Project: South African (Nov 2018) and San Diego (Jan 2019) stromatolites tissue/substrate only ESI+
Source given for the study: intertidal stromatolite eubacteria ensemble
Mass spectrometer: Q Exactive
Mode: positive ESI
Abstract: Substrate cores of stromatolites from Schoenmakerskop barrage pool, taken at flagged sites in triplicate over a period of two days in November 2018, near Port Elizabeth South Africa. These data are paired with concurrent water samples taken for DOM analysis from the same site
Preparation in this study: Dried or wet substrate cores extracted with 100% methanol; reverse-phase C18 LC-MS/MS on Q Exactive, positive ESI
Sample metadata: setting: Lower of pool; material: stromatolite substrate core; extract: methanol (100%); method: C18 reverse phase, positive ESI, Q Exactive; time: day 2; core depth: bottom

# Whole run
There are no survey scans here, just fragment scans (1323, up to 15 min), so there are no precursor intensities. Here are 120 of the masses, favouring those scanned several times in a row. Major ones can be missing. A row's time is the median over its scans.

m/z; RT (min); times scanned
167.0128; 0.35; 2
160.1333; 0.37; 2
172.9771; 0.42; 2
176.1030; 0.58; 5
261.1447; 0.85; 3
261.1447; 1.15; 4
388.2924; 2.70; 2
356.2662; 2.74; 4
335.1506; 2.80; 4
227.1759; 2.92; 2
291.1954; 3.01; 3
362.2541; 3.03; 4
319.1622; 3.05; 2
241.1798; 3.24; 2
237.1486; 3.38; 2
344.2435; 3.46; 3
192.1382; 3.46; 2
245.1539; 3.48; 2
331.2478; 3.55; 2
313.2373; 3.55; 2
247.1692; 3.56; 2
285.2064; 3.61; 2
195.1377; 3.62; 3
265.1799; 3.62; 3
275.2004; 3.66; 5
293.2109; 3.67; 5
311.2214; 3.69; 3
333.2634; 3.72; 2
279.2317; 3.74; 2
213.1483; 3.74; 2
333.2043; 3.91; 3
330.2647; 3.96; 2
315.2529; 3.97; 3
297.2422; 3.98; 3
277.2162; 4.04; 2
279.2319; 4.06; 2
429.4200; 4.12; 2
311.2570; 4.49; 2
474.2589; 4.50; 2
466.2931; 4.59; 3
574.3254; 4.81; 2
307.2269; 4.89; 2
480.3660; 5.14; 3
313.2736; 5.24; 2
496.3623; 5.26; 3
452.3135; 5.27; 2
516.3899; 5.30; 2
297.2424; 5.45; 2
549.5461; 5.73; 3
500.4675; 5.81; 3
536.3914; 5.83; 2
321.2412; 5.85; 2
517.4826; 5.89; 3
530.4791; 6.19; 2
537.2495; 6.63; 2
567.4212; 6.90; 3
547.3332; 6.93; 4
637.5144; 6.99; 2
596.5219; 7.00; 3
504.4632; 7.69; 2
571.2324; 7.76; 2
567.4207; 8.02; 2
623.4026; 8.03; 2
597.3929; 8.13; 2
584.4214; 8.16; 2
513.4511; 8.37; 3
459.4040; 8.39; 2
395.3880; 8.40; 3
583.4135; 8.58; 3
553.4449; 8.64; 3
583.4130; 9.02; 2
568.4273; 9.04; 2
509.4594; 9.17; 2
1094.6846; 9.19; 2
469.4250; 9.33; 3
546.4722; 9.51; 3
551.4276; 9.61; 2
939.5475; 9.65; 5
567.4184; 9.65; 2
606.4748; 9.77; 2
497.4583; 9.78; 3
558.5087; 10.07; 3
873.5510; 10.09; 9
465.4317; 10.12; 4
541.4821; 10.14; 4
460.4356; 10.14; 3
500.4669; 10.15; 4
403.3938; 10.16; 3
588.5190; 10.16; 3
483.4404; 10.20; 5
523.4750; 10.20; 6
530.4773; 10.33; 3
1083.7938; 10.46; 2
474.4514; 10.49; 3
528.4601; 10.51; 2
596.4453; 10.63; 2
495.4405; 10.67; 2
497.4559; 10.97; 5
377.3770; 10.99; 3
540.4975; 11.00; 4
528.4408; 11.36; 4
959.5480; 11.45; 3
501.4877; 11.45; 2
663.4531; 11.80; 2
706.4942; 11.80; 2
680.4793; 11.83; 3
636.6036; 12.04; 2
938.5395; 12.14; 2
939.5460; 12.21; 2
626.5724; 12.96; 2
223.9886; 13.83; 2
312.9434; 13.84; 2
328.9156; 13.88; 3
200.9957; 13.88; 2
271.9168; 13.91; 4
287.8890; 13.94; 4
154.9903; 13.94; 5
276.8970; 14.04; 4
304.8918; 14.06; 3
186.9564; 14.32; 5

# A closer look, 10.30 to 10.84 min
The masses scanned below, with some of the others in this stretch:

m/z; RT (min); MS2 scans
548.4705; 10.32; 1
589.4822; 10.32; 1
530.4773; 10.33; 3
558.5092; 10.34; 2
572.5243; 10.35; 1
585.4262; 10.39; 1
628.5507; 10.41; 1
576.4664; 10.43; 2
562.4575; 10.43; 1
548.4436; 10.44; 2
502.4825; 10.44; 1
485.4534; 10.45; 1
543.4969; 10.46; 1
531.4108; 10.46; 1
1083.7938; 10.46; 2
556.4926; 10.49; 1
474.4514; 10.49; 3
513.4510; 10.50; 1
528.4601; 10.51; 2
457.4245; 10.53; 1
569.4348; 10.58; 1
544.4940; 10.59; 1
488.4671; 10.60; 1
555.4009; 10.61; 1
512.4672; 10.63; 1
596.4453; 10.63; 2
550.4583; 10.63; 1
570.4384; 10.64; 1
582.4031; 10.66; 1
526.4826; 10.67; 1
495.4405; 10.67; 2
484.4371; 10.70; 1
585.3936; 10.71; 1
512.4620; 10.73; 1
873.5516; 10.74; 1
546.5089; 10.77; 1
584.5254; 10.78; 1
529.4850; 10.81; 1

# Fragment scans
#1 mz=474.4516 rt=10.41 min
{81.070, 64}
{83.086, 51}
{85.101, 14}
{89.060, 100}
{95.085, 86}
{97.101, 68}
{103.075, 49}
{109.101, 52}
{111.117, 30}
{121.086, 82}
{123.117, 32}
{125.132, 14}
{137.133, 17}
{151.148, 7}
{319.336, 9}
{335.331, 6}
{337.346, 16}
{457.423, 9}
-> The ion is C28H60NO4+. Confidence 0.99.
Peaks:
81.070 C6H9+
83.086 C6H11+
85.101 C6H13+
95.085 C7H11+
97.101 C7H13+
103.075 C5H11O2+
109.101 C8H13+
111.117 C8H15+
123.117 C9H15+
125.132 C9H17+
137.133 C10H17+
151.148 C11H19+
457.423 C28H57O4+

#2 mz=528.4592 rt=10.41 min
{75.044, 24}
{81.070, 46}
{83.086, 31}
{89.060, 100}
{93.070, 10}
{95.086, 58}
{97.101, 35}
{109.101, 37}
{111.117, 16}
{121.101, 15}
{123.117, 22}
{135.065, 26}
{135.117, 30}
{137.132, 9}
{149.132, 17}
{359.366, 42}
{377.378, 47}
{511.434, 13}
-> Low-mass fragments fit 149.132 C11H17+, 137.132 C10H17+, 135.117 C10H15+, 135.065 C5H11O4+, 123.117 C9H15+, 111.117 C8H15+, 109.101 C8H13+, 97.101 C7H13+, 95.086 C7H11+, 93.070 C7H9+, 89.060 C4H9O2+, 83.086 C6H11+, 81.070 C6H9+, 75.044 C3H7O2+. Possible markers: 89.060 (polyethylene glycol unit). No confident formula. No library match.

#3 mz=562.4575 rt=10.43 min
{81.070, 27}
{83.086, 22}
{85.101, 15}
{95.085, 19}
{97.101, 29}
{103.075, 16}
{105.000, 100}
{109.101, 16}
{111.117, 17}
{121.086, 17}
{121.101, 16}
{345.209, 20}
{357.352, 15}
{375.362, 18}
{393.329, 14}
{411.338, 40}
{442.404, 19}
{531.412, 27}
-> Low-mass fragments fit 111.117 C8H15+, 109.101 C8H13+, 103.075 C5H11O2+, 97.101 C7H13+, 95.085 C7H11+, 85.101 C6H13+, 83.086 C6H11+, 81.070 C6H9+. No confident formula. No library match.

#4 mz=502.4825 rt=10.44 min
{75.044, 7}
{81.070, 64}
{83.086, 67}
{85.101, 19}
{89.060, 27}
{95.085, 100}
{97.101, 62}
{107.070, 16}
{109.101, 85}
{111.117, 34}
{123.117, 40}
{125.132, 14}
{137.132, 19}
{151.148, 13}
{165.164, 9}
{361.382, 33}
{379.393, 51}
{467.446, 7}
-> Tentative composition C30H64NO4+. Confidence 0.81.
Peaks:
75.044 C3H7O2+
81.070 C6H9+
83.086 C6H11+
85.101 C6H13+
95.085 C7H11+
97.101 C7H13+
107.070 C4H11O3+
109.101 C8H13+
111.117 C8H15+
123.117 C9H15+
125.132 C9H17+
137.132 C10H17+
151.148 C11H19+
165.164 C12H21+
467.446 C30H59O3+

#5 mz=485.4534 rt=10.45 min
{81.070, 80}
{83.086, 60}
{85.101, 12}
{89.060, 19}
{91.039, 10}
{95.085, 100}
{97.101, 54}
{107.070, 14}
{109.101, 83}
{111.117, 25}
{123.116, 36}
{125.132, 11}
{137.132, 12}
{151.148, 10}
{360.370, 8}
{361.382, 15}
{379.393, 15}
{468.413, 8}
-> Low-mass fragments fit 151.148 C11H19+, 137.132 C10H17+, 125.132 C9H17+, 123.116 C9H15+, 111.117 C8H15+, 109.101 C8H13+, 107.070 C4H11O3+, 97.101 C7H13+, 95.085 C7H11+, 91.039 C3H7O3+, 89.060 C4H9O2+, 85.101 C6H13+, 83.086 C6H11+, 81.070 C6H9+. Possible markers: 89.060 (polyethylene glycol unit). No confident formula. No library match.

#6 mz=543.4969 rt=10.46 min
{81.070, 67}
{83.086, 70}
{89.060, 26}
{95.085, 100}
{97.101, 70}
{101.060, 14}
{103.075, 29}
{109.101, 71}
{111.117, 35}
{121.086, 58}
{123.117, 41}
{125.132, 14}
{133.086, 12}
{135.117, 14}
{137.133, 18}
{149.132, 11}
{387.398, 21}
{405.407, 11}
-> Ion C33H67O5+, likely [M+H]+ of C33H66O5; structure open. Confidence 0.93.
Ranked candidates for C33H66O5 [M+H]+:
2-[2,2,3,3-tetrakis(2-hydroxyethyl)cyclotricosyl]ethanol, OCCC1CCCCCCCCCCCCCCCCCCCCC(CCO)(CCO)C1(CCO)CCO, p=0.20
cyclotritriacontane-1,1,2,2,3-pentol, OC1CCCCCCCCCCCCCCCCCCCCCCCCCCCCCCC(O)(O)C1(O)O, p=0.10
[2,2,3,3-tetrakis(hydroxymethyl)cyclooctacosyl]methanol, OCC1CCCCCCCCCCCCCCCCCCCCCCCCCC(CO)(CO)C1(CO)CO, p=0.07
something else, p=0.63
Peaks:
81.070 C6H9+
83.086 C6H11+
95.085 C7H11+
97.101 C7H13+
101.060 C5H9O2+
103.075 C5H11O2+
109.101 C8H13+
111.117 C8H15+
123.117 C9H15+
125.132 C9H17+
135.117 C10H15+
137.133 C10H17+
149.132 C11H17+

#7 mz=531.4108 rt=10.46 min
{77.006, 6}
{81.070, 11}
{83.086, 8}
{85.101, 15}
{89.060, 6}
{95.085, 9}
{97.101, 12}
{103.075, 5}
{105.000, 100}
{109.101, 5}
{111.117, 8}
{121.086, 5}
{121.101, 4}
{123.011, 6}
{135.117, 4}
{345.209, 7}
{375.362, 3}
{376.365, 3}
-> Ion C30H59O5S+, likely [M+H]+ of C30H58O5S; structure open. Confidence 0.97. Likely class: Carboxylic acids and derivatives.
Ranked candidates for C30H58O5S [M+H]+:
Didodecyl 3,3'-sulphinylbispropionate, CCCCCCCCCCCCOC(=O)CC[S+]([O-])CCC(=O)OCCCCCCCCCCCC, p=0.23
CCCCCCCCCCCCOC(=O)CCSCCC(=O)OCCCCCCCCCCCCO (in silico), p=0.08
CCCCCCCCCCCCOC(=O)CCSCC(O)C(=O)OCCCCCCCCCCCC, p=0.04
CCCCCCCCCCCCOC(=O)CCSCCC(=O)OCCCCCCC(O)CCCCC, p=0.04
something else, p=0.61
Peaks:
77.006 C2H5OS+
81.070 C6H9+
83.086 C6H11+
85.101 C6H13+
95.085 C7H11+
97.101 C7H13+
103.075 C5H11O2+
105.000 C3H5O2S+
109.101 C8H13+
111.117 C8H15+
123.011 C3H7O3S+
345.209 C18H33O4S+

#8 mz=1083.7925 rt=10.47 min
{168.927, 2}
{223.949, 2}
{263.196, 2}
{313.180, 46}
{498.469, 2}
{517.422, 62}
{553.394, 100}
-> Appears at about the same time as scan 7, and the two masses fit one molecule, C30H58O5S, as [M+H]+ there and [2M+Na]+ here. The ion is then C60H116NaO10S2+.
Peaks:
517.422 C31H58NaO4+

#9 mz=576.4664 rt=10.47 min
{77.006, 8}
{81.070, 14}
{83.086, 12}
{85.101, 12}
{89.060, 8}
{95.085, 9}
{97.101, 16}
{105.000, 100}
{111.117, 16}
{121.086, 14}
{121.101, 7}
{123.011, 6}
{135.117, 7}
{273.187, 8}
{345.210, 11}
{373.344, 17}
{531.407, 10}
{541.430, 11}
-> Tentative composition C32H66NO5S+. Confidence 0.55.
Peaks:
77.006 C2H5OS+
81.070 C6H9+
83.086 C6H11+
85.101 C6H13+
95.085 C7H11+
97.101 C7H13+
105.000 C3H5O2S+
111.117 C8H15+
123.011 C3H7O3S+
135.117 C10H15+
273.187 C15H29O2S+
531.407 C30H59O5S+
541.430 C32H61O4S+

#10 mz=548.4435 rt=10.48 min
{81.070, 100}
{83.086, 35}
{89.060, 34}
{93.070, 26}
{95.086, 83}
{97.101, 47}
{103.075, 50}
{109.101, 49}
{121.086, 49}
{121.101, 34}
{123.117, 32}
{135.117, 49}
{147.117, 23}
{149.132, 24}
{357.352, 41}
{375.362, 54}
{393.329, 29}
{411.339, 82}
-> Ranked ion formulas (unconfirmed): C30H63NO5P+ 0.65. If C30H63NO5P+: fragment formulas: 149.132 C11H17+, 147.117 C11H15+, 135.117 C10H15+, 123.117 C9H15+, 109.101 C8H13+, 103.075 C5H11O2+, 97.101 C7H13+, 95.086 C7H11+, 93.070 C7H9+, 83.086 C6H11+, 81.070 C6H9+. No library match.

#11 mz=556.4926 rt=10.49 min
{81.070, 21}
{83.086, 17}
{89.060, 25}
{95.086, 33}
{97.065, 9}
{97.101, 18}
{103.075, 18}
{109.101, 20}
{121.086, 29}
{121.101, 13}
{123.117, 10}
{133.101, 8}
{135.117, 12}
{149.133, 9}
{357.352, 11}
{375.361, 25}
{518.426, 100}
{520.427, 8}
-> Tentative composition C33H66NO5+. Confidence 0.58.
Peaks:
81.070 C6H9+
83.086 C6H11+
95.086 C7H11+
97.065 C6H9O+
97.101 C7H13+
103.075 C5H11O2+
109.101 C8H13+
123.117 C9H15+
133.101 C10H13+
135.117 C10H15+
149.133 C11H17+

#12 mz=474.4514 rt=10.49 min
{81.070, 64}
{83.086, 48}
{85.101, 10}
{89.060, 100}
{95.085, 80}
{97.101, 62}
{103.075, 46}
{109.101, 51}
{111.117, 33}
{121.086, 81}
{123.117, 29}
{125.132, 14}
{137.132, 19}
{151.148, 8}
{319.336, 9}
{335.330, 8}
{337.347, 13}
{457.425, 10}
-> Ion C28H60NO4+, likely [M+NH4]+ of C28H56O4; structure open. Confidence 0.98.
Peaks:
81.070 C6H9+
83.086 C6H11+
85.101 C6H13+
95.085 C7H11+
97.101 C7H13+
103.075 C5H11O2+
109.101 C8H13+
111.117 C8H15+
123.117 C9H15+
125.132 C9H17+
137.132 C10H17+
151.148 C11H19+
457.425 C28H57O4+

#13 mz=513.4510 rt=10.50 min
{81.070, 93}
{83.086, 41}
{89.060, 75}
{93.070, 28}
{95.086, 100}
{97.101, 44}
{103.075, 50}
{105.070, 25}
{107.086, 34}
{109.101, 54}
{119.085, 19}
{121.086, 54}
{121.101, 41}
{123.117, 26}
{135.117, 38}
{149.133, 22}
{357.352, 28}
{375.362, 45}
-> Ion C31H61O5+, likely [M+H]+ of C31H60O5; structure open. Confidence 0.80.
Peaks:
81.070 C6H9+
83.086 C6H11+
93.070 C7H9+
95.086 C7H11+
97.101 C7H13+
103.075 C5H11O2+
105.070 C8H9+
107.086 C8H11+
109.101 C8H13+
119.085 C9H11+
123.117 C9H15+
135.117 C10H15+
149.133 C11H17+

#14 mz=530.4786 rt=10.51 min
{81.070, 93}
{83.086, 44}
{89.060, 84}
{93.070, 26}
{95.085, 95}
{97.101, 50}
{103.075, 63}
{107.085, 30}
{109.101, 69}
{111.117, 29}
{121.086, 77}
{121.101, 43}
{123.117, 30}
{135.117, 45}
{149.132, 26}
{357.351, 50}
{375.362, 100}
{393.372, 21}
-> Ion C31H64NO5+, likely [M+NH4]+ of C31H60O5; structure open. Confidence 0.76.
Peaks:
81.070 C6H9+
83.086 C6H11+
93.070 C7H9+
95.085 C7H11+
97.101 C7H13+
103.075 C5H11O2+
107.085 C8H11+
109.101 C8H13+
111.117 C8H15+
123.117 C9H15+
135.117 C10H15+
149.132 C11H17+

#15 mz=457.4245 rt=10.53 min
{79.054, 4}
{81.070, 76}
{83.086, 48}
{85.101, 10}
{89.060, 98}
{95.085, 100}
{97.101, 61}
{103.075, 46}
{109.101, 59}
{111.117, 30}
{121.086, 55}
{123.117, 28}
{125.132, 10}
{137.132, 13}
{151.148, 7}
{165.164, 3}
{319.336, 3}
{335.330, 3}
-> Comes out with scan 12, and the two masses fit one molecule, C28H56O4, as [M+NH4]+ there and [M+H]+ here. The ion is then C28H57O4+.
Peaks:
79.054 C6H7+
81.070 C6H9+
83.086 C6H11+
85.101 C6H13+
95.085 C7H11+
97.101 C7H13+
103.075 C5H11O2+
109.101 C8H13+
111.117 C8H15+
123.117 C9H15+
125.132 C9H17+
137.132 C10H17+
151.148 C11H19+

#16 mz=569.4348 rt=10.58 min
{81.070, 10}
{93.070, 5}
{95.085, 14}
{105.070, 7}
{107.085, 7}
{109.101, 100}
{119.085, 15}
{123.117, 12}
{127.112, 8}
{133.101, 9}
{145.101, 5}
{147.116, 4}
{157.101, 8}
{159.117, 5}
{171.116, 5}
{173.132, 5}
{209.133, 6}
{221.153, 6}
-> Ion C40H57O2+, likely [M+H]+ of C40H56O2; structure open. Confidence 0.92. Likely class: Prenol lipids.
Peaks:
81.070 C6H9+
93.070 C7H9+
95.085 C7H11+
105.070 C8H9+
107.085 C8H11+
109.101 C8H13+
119.085 C9H11+
123.117 C9H15+
127.112 C8H15O+
133.101 C10H13+
145.101 C11H13+
147.116 C11H15+
157.101 C12H13+
159.117 C12H15+
171.116 C13H15+
173.132 C13H17+
209.133 C16H17+
221.153 C14H21O2+

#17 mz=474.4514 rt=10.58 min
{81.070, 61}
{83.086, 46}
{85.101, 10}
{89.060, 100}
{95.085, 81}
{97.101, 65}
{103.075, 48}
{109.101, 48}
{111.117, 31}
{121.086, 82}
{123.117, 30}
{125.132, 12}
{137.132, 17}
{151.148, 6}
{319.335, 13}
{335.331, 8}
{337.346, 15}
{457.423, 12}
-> The ion is C28H60NO4+. Confidence 0.99.
Peaks:
81.070 C6H9+
83.086 C6H11+
85.101 C6H13+
95.085 C7H11+
97.101 C7H13+
103.075 C5H11O2+
109.101 C8H13+
111.117 C8H15+
123.117 C9H15+
125.132 C9H17+
137.132 C10H17+
151.148 C11H19+
457.423 C28H57O4+

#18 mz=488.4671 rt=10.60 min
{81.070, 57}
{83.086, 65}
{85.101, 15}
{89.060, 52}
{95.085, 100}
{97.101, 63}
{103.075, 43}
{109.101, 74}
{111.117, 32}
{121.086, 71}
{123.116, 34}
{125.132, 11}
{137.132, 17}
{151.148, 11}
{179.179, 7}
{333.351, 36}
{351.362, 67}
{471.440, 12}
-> Tentative composition C29H62NO4+. Confidence 0.83.
Peaks:
81.070 C6H9+
83.086 C6H11+
85.101 C6H13+
95.085 C7H11+
97.101 C7H13+
103.075 C5H11O2+
109.101 C8H13+
111.117 C8H15+
123.116 C9H15+
125.132 C9H17+
137.132 C10H17+
151.148 C11H19+
179.179 C13H23+
471.440 C29H59O4+

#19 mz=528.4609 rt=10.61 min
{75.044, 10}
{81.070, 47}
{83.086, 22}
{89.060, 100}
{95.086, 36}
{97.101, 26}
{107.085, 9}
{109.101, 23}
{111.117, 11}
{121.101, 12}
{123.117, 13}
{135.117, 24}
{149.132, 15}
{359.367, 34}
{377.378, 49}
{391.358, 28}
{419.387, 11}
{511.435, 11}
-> Precursor loses NH3 to 511.435. Ranked ion formulas (unconfirmed): C31H62NO5+ 0.73. The first would be C31H58O5 as [M+NH4]+. If C31H62NO5+: assigned ions: 511.435 C31H59O5+, 419.387 C28H51O2+, 377.378 C26H49O+, 149.132 C11H17+, 135.117 C10H15+, 123.117 C9H15+, 111.117 C8H15+, 109.101 C8H13+, 107.085 C8H11+, 97.101 C7H13+, 95.086 C7H11+, 83.086 C6H11+, 81.070 C6H9+, 75.044 C3H7O2+. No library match.

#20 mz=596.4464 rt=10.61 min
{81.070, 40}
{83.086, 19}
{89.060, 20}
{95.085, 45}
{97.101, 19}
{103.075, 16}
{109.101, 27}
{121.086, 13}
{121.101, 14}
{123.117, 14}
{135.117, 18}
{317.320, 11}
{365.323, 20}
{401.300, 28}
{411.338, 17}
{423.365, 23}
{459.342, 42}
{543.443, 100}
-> Low-mass fragments fit 135.117 C10H15+, 123.117 C9H15+, 109.101 C8H13+, 103.075 C5H11O2+, 97.101 C7H13+, 95.085 C7H11+, 89.060 C4H9O2+, 83.086 C6H11+, 81.070 C6H9+. Possible markers: 89.060 (polyethylene glycol unit). No confident formula. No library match.

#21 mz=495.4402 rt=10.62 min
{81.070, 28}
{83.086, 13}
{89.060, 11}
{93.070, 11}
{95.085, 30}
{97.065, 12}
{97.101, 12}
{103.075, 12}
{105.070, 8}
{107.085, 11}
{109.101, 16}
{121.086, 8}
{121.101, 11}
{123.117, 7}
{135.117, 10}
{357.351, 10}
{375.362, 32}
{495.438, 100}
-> Tentative composition C31H59O4+. Confidence 0.63.
Peaks:
81.070 C6H9+
83.086 C6H11+
93.070 C7H9+
95.085 C7H11+
97.065 C6H9O+
97.101 C7H13+
103.075 C5H11O2+
105.070 C8H9+
107.085 C8H11+
109.101 C8H13+
123.117 C9H15+
135.117 C10H15+
375.362 C26H47O+
495.438 precursor

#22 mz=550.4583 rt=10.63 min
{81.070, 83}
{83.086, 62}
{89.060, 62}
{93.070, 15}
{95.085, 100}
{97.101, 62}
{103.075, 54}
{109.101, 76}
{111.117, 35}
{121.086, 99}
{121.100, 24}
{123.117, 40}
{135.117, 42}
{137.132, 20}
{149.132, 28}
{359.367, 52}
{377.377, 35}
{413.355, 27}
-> Ranked ion formulas (unconfirmed): C32H60N3O4+ 0.89. If C32H60N3O4+: peaks explained: 377.377 C26H49O+, 359.367 C26H47+, 149.132 C11H17+, 137.132 C10H17+, 135.117 C10H15+, 123.117 C9H15+, 111.117 C8H15+, 109.101 C8H13+, 103.075 C5H11O2+, 97.101 C7H13+, 95.085 C7H11+, 93.070 C7H9+, 83.086 C6H11+, 81.070 C6H9+. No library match.

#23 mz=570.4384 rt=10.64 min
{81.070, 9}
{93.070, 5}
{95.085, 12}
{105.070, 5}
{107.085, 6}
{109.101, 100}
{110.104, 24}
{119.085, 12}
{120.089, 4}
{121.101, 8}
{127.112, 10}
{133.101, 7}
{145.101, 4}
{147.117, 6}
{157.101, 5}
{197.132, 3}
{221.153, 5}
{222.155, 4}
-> The ion is C40H57O2+. Confidence 0.95. Likely class: Prenol lipids. What was isolated is the M+1 isotope of that ion.

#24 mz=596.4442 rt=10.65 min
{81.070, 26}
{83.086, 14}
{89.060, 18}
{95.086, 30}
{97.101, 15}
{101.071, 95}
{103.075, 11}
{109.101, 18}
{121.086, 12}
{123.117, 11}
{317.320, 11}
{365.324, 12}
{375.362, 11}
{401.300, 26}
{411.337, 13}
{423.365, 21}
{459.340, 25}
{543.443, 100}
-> Low-mass fragments fit 123.117 C9H15+, 109.101 C8H13+, 103.075 C5H11O2+, 101.071 C4H9N2O+, 97.101 C7H13+, 95.086 C7H11+, 89.060 C4H9O2+, 83.086 C6H11+, 81.070 C6H9+. Possible markers: 89.060 (polyethylene glycol unit). No confident formula. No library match.

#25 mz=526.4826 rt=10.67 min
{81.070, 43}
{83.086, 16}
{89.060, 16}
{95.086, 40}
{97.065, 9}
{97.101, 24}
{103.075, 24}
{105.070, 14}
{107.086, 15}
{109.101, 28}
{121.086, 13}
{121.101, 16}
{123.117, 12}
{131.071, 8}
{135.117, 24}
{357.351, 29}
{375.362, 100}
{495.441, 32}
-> Precursor loses CH5N to 495.441. Ranked ion formulas (unconfirmed): C32H64NO4+ 0.73. If C32H64NO4+: fragment formulas: 495.441 C31H59O4+, 135.117 C10H15+, 131.071 C6H11O3+, 123.117 C9H15+, 109.101 C8H13+, 107.086 C8H11+, 105.070 C8H9+, 103.075 C5H11O2+, 97.101 C7H13+, 97.065 C6H9O+, 95.086 C7H11+, 83.086 C6H11+, 81.070 C6H9+. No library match.

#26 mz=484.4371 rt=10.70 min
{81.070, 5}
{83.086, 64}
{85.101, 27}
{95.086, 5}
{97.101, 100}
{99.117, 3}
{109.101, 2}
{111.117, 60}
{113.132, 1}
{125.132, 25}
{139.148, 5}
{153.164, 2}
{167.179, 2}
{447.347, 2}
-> Tentative composition C29H58NO4+. Confidence 0.50.
Peaks:
81.070 C6H9+
83.086 C6H11+
85.101 C6H13+
95.086 C7H11+
97.101 C7H13+
111.117 C8H15+
125.132 C9H17+
139.148 C10H19+

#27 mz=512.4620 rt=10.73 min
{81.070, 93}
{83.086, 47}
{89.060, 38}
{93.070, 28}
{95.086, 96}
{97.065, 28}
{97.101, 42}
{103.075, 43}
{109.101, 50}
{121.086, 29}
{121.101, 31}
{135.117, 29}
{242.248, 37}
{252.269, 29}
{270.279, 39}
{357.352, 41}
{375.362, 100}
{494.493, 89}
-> Low-mass fragments fit 135.117 C10H15+, 109.101 C8H13+, 103.075 C5H11O2+, 97.101 C7H13+, 97.065 C6H9O+, 95.086 C7H11+, 93.070 C7H9+, 89.060 C4H9O2+, 83.086 C6H11+, 81.070 C6H9+. Possible markers: 89.060 (polyethylene glycol unit). No confident formula. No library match.

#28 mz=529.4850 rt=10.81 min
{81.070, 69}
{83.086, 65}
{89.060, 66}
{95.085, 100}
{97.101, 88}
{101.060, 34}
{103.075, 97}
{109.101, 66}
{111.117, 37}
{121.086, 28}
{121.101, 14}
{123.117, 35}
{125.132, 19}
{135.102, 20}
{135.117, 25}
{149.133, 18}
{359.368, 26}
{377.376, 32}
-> Low-mass fragments fit 149.133 C11H17+, 135.117 C10H15+, 135.102 C6H15O3+, 125.132 C9H17+, 123.117 C9H15+, 111.117 C8H15+, 109.101 C8H13+, 103.075 C5H11O2+, 101.060 C5H9O2+, 97.101 C7H13+, 95.085 C7H11+, 89.060 C4H9O2+, 83.086 C6H11+, 81.070 C6H9+. Possible markers: 89.060 (polyethylene glycol unit). No confident formula. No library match.

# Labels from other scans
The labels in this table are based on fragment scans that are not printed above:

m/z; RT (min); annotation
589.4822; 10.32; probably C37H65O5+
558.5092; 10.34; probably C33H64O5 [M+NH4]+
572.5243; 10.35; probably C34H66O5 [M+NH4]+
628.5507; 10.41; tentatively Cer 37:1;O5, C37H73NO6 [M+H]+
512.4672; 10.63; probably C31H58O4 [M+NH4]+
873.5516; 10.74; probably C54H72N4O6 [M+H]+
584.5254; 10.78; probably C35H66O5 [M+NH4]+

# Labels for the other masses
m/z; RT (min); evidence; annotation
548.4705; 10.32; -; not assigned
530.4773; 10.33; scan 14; probably C31H60O5 [M+NH4]+
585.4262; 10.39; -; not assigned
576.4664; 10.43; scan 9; tentatively C32H66NO5S+
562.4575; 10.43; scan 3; not assigned
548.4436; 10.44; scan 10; not assigned
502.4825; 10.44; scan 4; tentatively C30H64NO4+
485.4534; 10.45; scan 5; not assigned
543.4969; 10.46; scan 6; probably C33H66O5 [M+H]+
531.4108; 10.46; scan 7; probably C30H58O5S [M+H]+
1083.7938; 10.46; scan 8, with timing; probably [2M+Na]+ of the molecule that gives 531.4108 (C30H58O5S)
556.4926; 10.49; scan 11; tentatively C33H66NO5+
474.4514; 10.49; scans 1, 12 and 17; probably C28H56O4 [M+NH4]+
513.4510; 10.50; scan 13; probably C31H60O5 [M+H]+
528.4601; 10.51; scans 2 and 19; not assigned
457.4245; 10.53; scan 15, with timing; probably [M+H]+ of the molecule that gives 474.4514 (C28H56O4)
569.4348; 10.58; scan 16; probably C40H56O2 [M+H]+
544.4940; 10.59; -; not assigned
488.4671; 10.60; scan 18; tentatively C29H62NO4+
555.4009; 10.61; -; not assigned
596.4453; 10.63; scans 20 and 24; not assigned
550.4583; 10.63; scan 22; not assigned
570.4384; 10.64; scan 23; perhaps an isotope peak of C40H57O2+
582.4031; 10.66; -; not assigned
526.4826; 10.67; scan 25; not assigned
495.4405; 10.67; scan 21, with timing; probably [M+H]+ of the molecule that gives 512.4672 (C31H58O4)
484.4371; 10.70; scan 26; tentatively C29H58NO4+
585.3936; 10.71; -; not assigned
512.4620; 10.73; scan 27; not assigned
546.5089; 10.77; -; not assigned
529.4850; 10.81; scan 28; not assigned

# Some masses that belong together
- At 10.46 min, 2 masses probably come from one molecule, C30H58O5S: 531.4108 [M+H]+ and 1083.7938 [2M+Na]+.
- At 10.49 min, 2 masses probably come from one molecule, C28H56O4: 474.4514 [M+NH4]+ and 457.4245 [M+H]+.
- At 10.63 min, 2 masses probably come from one molecule, C31H58O4: 512.4672 [M+NH4]+ and 495.4405 [M+H]+.